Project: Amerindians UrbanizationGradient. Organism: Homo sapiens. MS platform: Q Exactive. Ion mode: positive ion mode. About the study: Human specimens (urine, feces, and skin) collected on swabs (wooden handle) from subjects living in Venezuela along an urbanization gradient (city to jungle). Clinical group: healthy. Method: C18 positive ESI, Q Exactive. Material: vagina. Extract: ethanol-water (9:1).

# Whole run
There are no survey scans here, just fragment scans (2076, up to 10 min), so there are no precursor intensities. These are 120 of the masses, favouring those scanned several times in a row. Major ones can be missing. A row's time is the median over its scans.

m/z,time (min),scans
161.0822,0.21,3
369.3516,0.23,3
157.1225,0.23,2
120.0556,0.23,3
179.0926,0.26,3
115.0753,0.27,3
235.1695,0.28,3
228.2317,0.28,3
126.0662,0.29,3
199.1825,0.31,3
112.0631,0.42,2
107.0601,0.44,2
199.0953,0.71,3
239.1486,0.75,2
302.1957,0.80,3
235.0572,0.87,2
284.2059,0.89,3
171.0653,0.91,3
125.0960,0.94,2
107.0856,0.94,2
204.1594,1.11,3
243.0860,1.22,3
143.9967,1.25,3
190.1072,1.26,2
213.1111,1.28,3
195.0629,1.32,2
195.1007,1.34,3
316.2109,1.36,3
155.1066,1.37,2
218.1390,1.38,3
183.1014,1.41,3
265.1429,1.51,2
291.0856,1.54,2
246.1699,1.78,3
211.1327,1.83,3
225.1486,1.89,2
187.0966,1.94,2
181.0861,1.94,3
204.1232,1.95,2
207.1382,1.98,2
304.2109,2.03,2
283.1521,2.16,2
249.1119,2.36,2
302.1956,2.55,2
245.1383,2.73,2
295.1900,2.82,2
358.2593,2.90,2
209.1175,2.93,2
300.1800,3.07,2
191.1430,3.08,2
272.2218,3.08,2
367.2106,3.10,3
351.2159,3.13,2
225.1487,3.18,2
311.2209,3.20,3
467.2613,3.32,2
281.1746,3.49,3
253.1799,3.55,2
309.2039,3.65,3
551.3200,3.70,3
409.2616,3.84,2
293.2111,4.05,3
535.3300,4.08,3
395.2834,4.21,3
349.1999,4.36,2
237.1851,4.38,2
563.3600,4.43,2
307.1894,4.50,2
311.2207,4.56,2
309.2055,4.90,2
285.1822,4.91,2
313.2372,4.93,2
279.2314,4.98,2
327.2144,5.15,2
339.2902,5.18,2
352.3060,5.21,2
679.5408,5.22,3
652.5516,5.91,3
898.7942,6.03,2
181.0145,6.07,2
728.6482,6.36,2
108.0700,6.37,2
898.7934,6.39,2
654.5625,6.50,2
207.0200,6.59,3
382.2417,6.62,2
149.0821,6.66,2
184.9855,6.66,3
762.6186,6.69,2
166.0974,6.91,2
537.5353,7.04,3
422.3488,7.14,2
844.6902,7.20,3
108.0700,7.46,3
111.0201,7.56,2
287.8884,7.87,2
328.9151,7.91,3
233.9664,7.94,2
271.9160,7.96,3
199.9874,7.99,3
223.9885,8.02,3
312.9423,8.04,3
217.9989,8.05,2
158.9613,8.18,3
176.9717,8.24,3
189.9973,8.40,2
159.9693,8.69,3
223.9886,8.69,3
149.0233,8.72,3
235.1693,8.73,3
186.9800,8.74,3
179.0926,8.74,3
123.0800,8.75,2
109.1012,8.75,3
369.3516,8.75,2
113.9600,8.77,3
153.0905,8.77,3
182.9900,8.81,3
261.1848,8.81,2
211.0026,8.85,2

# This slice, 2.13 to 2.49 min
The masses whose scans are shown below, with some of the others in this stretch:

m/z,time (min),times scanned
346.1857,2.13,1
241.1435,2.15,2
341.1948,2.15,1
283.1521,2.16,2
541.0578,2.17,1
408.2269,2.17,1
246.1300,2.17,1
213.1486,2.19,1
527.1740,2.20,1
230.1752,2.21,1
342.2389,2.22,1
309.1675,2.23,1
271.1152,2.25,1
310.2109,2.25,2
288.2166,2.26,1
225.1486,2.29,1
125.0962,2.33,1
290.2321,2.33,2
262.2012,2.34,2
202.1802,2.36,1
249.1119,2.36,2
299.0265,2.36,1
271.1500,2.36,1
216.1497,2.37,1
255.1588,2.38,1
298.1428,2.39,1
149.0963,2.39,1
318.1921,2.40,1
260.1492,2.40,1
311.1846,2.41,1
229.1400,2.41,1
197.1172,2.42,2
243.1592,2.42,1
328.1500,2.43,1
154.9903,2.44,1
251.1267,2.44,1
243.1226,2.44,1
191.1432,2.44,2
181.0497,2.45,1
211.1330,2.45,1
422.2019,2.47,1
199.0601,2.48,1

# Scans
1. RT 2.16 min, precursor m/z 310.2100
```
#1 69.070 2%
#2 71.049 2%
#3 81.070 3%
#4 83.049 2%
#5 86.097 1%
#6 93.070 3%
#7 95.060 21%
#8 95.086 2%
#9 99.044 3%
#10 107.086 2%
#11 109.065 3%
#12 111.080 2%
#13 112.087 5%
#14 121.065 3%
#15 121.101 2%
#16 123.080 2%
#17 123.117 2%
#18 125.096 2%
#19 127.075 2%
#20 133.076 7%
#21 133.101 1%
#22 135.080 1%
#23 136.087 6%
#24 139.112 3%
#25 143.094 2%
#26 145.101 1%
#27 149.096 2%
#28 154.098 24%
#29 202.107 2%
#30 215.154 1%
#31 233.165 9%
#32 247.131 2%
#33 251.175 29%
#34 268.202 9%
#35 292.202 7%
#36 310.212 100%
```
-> C16H28N3O3+; most likely C16H27N3O3 as [M+H]+. No structure assigned.
Annotated peaks:
69.070 C5H9+
71.049 C4H7O+
81.070 C6H9+
83.049 C5H7O+
86.097 C5H12N+
93.070 C7H9+
95.060 C5H7N2+
95.086 C7H11+
99.044 C5H7O2+
107.086 C8H11+
109.065 C7H9O+
111.080 C7H11O+
112.087 C5H10N3+
121.065 C8H9O+
123.117 C9H15+
127.075 C7H11O2+
133.076 C8H9N2+
136.087 C7H10N3+
139.112 C9H15O+
145.101 C11H13+
149.096 C10H13O+
154.098 C7H12N3O+
215.154 C14H19N2+
233.165 C14H21N2O+ (C2H7NO2 lost)
251.175 C14H23N2O2+ (C2H5NO lost)
268.202 C14H26N3O2+ (C2H2O lost)
292.202 C16H26N3O2+ (H2O lost)
310.212 precursor

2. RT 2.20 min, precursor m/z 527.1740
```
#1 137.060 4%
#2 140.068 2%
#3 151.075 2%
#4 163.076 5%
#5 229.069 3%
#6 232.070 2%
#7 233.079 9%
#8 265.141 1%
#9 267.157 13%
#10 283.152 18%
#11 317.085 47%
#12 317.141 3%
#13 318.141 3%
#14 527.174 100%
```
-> C22H32NaO13+; most likely C22H32O13 as [M+Na]+. No structure assigned.
Annotated peaks:
137.060 C8H9O2+
163.076 C10H11O2+
233.079 C11H14NaO4+
267.157 C13H24NaO4+
283.152 C13H24NaO5+
317.085 C11H18NaO9+
317.141 C18H21O5+
527.174 precursor

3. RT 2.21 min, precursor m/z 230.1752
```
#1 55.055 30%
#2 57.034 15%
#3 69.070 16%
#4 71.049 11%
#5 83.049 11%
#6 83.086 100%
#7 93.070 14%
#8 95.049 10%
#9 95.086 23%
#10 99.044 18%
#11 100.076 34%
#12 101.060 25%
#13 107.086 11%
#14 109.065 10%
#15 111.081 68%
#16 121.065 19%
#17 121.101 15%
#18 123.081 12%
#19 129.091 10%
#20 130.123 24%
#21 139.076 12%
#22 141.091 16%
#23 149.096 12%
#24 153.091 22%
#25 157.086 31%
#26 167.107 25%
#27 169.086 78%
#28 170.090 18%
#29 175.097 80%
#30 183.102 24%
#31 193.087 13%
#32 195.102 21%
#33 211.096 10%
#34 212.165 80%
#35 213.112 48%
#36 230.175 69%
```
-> The ion is C12H24NO3+.
Annotated peaks:
55.055 C4H7+
57.034 C3H5O+
69.070 C5H9+
71.049 C4H7O+
83.049 C5H7O+
83.086 C6H11+
93.070 C7H9+
95.049 C6H7O+
95.086 C7H11+
99.044 C5H7O2+
100.076 C5H10NO+
101.060 C5H9O2+
107.086 C8H11+
109.065 C7H9O+
111.081 C7H11O+
121.065 C8H9O+
129.091 C7H13O2+
130.123 C7H16NO+
141.091 C8H13O2+ (C4H11NO lost)
149.096 C10H13O+
153.091 C9H13O2+
157.086 C8H13O3+ (C4H11N lost)
167.107 C10H15O2+
212.165 C12H22NO2+ (H2O lost)
230.175 precursor

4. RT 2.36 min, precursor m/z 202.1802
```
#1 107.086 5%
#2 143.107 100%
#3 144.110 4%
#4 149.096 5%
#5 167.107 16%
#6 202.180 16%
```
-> Likely Hexanoylcholine, CCCCCC(=O)OCC[N+](C)(C)C (C11H24NO2, [M]+). Likely class: Organonitrogen compounds.
Possible structures for C11H24NO2 [M]+ (probability):
Hexanoylcholine, CCCCCC(=O)OCC[N+](C)(C)C (72%)
something else (28%)
Annotated peaks:
107.086 C8H11+
143.107 C8H15O2+ from *CCOC(=O)CCCCC
202.180 precursor

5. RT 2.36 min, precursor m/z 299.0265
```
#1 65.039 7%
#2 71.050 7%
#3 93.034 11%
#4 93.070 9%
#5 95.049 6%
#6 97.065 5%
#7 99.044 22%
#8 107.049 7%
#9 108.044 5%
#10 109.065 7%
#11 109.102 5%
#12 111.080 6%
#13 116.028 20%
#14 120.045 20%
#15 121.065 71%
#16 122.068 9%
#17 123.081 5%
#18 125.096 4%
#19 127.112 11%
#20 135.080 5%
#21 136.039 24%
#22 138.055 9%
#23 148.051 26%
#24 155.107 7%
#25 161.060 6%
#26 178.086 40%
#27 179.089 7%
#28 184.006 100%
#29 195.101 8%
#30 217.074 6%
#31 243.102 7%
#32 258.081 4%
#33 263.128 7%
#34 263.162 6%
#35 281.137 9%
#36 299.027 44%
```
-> C10H11N4O3S2+; most likely C10H10N4O3S2 as [M+H]+. No structure assigned. Likely class: Benzene and substituted derivatives.
Possible structures for C10H10N4O3S2 [M+H]+ (probability):
Cc1nnc(NS(=O)(=O)c2ccc(NC=O)cc2)s1 (in silico) (15%)
something else (85%)
Annotated peaks:
65.039 C5H5+
71.050 C4H7O+
93.034 C6H5O+
93.070 C7H9+
95.049 C6H7O+
97.065 C6H9O+
99.044 C5H7O2+
107.049 C7H7O+
108.044 C6H6NO+
109.065 C7H9O+
111.080 C7H11O+
116.028 C3H6N3S+
120.045 C7H6NO+
121.065 C8H9O+
136.039 C7H6NO2+
138.055 C7H8NO2+
148.051 C7H6N3O+
184.006 C7H6NO3S+
217.074 C10H9N4O2+ (H2OS2 lost)
299.027 precursor

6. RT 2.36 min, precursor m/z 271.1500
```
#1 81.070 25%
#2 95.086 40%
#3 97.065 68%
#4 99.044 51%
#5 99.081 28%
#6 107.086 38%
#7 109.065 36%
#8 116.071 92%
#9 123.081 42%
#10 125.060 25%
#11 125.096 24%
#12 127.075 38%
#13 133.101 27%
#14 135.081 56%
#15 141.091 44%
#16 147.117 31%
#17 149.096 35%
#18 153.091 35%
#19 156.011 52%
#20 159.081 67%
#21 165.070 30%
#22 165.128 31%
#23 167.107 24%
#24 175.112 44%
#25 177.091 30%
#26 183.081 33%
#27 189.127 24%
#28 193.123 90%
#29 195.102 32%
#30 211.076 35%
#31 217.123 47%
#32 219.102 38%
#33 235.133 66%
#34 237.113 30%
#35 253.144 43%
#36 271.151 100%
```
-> Fragments with one fitting formula: 147.117 C11H15+, 107.086 C8H11+, 95.086 C7H11+, 81.070 C6H9+. No confident formula. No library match.

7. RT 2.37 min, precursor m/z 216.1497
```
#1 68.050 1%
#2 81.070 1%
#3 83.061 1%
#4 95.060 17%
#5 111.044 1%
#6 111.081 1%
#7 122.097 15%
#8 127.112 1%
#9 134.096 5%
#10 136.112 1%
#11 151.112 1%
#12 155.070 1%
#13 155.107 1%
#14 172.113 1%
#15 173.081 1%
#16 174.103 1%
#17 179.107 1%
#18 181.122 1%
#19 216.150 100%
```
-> C13H18N3+; most likely C13H17N3 as [M+H]+. No structure assigned.
Annotated peaks:
81.070 C6H9+
95.060 C5H7N2+
122.097 C8H12N+ (C5H6N2 lost)
134.096 C9H12N+ (C4H6N2 lost)
172.113 C12H14N+ (CH4N2 lost)
174.103 C10H12N3+ (C3H6 lost)
216.150 precursor

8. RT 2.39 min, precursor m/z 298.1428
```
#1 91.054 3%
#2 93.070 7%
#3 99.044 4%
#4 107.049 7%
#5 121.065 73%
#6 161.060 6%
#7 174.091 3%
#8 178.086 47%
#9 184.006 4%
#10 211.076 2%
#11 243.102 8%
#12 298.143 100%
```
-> The ion is C18H20NO3+.
Annotated peaks:
93.070 C7H9+
99.044 C5H7O2+
107.049 C7H7O+
121.065 C8H9O+
161.060 C10H9O2+
174.091 C11H12NO+
178.086 C10H12NO2+
243.102 C15H15O3+ (C3H5N lost)
298.143 precursor

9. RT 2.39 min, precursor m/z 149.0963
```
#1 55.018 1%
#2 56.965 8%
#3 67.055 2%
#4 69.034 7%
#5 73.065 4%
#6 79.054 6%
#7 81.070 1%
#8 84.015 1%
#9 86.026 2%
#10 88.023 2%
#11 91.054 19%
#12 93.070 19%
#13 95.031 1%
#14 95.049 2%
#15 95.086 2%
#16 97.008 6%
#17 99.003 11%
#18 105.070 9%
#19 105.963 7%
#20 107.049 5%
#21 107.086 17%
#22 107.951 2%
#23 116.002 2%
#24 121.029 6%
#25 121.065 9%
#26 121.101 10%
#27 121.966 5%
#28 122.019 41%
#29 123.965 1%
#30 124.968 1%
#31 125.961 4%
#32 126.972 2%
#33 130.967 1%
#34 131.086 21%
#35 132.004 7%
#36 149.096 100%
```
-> The ion is C10H13O+.
Annotated peaks:
69.034 C4H5O+ (C6H8 lost)
73.065 C4H9O+ (C6H4 lost)
79.054 C6H7+ (C4H6O lost)
91.054 C7H7+ (C3H6O lost)
93.070 C7H9+ (C3H4O lost)
95.049 C6H7O+ (C4H6 lost)
95.086 C7H11+ (C3H2O lost)
105.070 C8H9+ (C2H4O lost)
107.049 C7H7O+ (C3H6 lost)
107.086 C8H11+ (C2H2O lost)
121.065 C8H9O+ (C2H4 lost)
131.086 C10H11+ (H2O lost)
149.096 precursor

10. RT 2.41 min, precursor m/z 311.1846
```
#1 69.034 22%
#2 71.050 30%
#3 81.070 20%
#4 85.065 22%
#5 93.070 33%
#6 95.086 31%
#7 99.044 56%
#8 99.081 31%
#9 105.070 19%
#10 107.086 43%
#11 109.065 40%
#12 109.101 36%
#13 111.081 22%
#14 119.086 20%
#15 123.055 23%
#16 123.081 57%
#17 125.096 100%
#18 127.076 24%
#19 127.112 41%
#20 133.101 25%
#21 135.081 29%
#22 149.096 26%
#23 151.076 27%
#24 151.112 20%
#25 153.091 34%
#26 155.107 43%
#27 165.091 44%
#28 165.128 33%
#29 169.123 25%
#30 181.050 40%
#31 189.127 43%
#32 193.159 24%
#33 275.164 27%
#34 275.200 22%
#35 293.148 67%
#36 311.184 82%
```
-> Best ion formula, uncertain: C17H27O5+.
Annotated peaks:
69.034 C4H5O+
71.050 C4H7O+
81.070 C6H9+
85.065 C5H9O+
93.070 C7H9+
95.086 C7H11+
99.044 C5H7O2+
99.081 C6H11O+
105.070 C8H9+
107.086 C8H11+
109.065 C7H9O+
109.101 C8H13+
111.081 C7H11O+
119.086 C9H11+
127.076 C7H11O2+
127.112 C8H15O+
135.081 C9H11O+
149.096 C10H13O+
151.076 C9H11O2+
151.112 C10H15O+
153.091 C9H13O2+
155.107 C9H15O2+
165.091 C10H13O2+
165.128 C11H17O+
169.123 C10H17O2+
181.050 C9H9O4+
189.127 C13H17O+
193.159 C13H21O+
275.164 C17H23O3+ (2 H2O lost)
311.184 precursor

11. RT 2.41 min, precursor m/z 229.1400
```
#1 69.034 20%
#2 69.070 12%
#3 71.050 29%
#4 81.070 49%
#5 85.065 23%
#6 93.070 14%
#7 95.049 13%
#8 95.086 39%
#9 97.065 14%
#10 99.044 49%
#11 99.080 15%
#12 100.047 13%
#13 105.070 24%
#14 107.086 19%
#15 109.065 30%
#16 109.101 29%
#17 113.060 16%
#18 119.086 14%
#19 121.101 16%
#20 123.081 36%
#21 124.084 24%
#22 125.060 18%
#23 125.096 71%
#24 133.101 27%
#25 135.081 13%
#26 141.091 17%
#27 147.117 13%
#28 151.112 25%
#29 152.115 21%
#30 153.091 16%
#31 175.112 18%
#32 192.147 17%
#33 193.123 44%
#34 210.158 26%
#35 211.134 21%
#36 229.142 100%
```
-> No confident formula. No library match.

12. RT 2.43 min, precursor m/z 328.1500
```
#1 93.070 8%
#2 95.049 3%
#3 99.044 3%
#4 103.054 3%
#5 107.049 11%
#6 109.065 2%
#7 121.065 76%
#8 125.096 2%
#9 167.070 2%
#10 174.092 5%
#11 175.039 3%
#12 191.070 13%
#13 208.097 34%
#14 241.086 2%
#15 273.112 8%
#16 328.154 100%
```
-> Fragments with one fitting formula: 93.070 C7H9+. Formula candidates: C14H22N3O6+, score 0.35. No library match.

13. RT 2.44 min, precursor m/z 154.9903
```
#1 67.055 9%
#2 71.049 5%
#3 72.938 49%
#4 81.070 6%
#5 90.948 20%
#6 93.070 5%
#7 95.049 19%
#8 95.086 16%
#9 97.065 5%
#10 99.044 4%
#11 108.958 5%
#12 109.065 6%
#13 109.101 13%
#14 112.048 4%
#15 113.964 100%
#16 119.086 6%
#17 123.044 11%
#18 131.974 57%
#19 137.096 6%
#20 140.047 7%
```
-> Likely iron adduct ion: FeC4H7N2O+.

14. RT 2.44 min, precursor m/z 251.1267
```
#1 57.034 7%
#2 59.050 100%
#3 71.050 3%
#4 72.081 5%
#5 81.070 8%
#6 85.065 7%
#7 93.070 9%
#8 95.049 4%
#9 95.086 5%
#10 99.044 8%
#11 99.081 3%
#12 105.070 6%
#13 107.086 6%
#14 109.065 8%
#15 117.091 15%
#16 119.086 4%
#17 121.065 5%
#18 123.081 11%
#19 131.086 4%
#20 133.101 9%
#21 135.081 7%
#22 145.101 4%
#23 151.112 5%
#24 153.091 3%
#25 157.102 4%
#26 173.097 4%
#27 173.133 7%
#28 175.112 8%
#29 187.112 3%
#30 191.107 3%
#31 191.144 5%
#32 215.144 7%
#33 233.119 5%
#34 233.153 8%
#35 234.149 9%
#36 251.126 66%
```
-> Formula candidates: C14H19O4+, score 0.78. Top candidate: [M+H]+ of C14H18O4. Under C14H19O4+: peaks explained: 233.119 C14H17O3+, 175.112 C12H15O+, 173.133 C13H17+, 157.102 C12H13+, 151.112 C10H15O+, 145.101 C11H13+, 135.081 C9H11O+, 121.065 C8H9O+, 119.086 C9H11+, 117.091 C6H13O2+, 109.065 C7H9O+, 107.086 C8H11+, 105.070 C8H9+, 99.044 C5H7O2+, 95.086 C7H11+, 95.049 C6H7O+, 93.070 C7H9+, 85.065 C5H9O+, 81.070 C6H9+, 59.050 C3H7O+, 57.034 C3H5O+. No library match.

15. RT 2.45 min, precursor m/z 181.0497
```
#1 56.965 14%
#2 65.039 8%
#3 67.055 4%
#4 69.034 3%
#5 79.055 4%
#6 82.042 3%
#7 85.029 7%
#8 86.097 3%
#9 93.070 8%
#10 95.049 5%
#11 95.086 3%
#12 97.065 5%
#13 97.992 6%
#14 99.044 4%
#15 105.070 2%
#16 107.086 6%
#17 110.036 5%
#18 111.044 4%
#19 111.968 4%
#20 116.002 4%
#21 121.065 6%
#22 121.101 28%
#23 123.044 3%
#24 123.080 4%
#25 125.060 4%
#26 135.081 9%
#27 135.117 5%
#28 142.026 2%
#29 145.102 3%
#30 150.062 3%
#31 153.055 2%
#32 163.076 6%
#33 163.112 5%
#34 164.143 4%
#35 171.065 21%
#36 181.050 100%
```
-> Precursor loses C3H2O3 to 95.049. Fragments with one fitting formula: 105.070 C8H9+, 93.070 C7H9+, 85.029 C4H5O2+, 79.055 C6H7+, 69.034 C4H5O+, 67.055 C5H7+, 65.039 C5H5+. No confident formula. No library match.

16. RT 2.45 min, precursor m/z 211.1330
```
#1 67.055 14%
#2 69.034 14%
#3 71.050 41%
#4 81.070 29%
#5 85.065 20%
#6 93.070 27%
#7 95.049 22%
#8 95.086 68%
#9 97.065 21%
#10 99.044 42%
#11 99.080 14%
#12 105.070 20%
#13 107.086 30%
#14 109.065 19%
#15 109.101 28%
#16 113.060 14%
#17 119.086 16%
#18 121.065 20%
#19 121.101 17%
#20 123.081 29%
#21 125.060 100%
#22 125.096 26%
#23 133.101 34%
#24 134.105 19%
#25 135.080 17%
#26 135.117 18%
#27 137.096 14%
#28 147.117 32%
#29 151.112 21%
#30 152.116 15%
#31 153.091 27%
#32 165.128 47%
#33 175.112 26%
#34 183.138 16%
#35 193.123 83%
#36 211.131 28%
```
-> Precursor loses H2O to 193.123, 2 H2O to 175.112, CH2O2 to 165.128, CH2O2 + H2O to 147.117. Fragments with one fitting formula: 147.117 C11H15+, 135.117 C10H15+, 119.086 C9H11+, 109.101 C8H13+, 107.086 C8H11+, 105.070 C8H9+, 95.086 C7H11+, 93.070 C7H9+, 81.070 C6H9+, 67.055 C5H7+. No confident formula. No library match.

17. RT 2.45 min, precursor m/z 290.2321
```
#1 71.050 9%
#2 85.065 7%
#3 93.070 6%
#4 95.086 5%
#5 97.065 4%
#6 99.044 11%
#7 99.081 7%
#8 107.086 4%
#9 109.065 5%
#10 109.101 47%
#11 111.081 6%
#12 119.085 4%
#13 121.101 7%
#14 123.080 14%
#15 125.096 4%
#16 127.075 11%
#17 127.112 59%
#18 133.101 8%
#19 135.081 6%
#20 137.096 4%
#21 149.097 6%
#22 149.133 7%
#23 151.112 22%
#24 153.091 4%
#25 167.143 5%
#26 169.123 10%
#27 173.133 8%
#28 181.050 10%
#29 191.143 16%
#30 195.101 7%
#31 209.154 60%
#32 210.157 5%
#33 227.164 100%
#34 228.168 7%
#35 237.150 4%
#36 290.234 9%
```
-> C15H32NO4+; most likely C15H28O4 as [M+NH4]+. No structure assigned.
Annotated peaks:
71.050 C4H7O+
85.065 C5H9O+
93.070 C7H9+
95.086 C7H11+
99.044 C5H7O2+
99.081 C6H11O+
107.086 C8H11+
109.065 C7H9O+
109.101 C8H13+
111.081 C7H11O+
119.085 C9H11+
127.075 C7H11O2+
127.112 C8H15O+
135.081 C9H11O+
137.096 C9H13O+
149.097 C10H13O+
149.133 C11H17+
151.112 C10H15O+
173.133 C13H17+
191.143 C13H19O+
209.154 C13H21O2+
227.164 C13H23O3+
290.234 precursor

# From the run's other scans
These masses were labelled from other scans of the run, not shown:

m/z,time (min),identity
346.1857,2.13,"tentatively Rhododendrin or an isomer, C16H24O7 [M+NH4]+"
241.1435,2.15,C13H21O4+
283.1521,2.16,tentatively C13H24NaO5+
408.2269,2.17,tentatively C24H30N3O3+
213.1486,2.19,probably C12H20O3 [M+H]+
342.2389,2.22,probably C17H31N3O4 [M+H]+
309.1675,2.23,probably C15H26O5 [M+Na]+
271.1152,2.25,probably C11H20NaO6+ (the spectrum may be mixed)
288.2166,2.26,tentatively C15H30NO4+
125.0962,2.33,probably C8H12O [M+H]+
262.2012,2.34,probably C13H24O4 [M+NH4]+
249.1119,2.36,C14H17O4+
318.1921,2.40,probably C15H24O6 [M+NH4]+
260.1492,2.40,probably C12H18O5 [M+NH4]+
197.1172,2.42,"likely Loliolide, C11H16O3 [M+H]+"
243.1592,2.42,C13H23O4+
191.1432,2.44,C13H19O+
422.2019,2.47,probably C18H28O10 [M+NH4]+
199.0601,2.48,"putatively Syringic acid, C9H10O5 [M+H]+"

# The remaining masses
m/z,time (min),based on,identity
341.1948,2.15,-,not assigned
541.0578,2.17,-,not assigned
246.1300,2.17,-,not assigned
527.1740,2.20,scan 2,probably C22H32O13 [M+Na]+
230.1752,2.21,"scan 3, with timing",probably [M+NH4]+ of the molecule that gives 213.1486 (C12H20O3)
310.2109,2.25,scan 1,probably C16H27N3O3 [M+H]+
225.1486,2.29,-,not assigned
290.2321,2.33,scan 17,probably C15H28O4 [M+NH4]+
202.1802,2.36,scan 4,"likely Hexanoylcholine, C11H24NO2 [M]+"
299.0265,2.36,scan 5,probably C10H10N4O3S2 [M+H]+
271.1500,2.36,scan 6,not assigned
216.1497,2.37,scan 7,probably C13H17N3 [M+H]+
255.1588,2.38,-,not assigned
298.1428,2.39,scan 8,C18H20NO3+
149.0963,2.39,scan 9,C10H13O+
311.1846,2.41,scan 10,tentatively C17H27O5+
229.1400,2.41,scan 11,not assigned
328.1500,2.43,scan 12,not assigned
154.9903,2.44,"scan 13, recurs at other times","probably an iron adduct ion (perhaps background, or a peak's tail)"
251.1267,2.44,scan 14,not assigned
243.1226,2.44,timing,probably [M+H]+ of the molecule that gives 260.1492 (C12H18O5)
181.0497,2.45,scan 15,not assigned
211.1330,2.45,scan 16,not assigned

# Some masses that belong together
- At 2.19 min, 2 masses probably come from one molecule, C12H20O3: 213.1486 [M+H]+ and 230.1752 [M+NH4]+.
- At 2.40 min, 2 masses probably come from one molecule, C12H18O5: 260.1492 [M+NH4]+ and 243.1226 [M+H]+.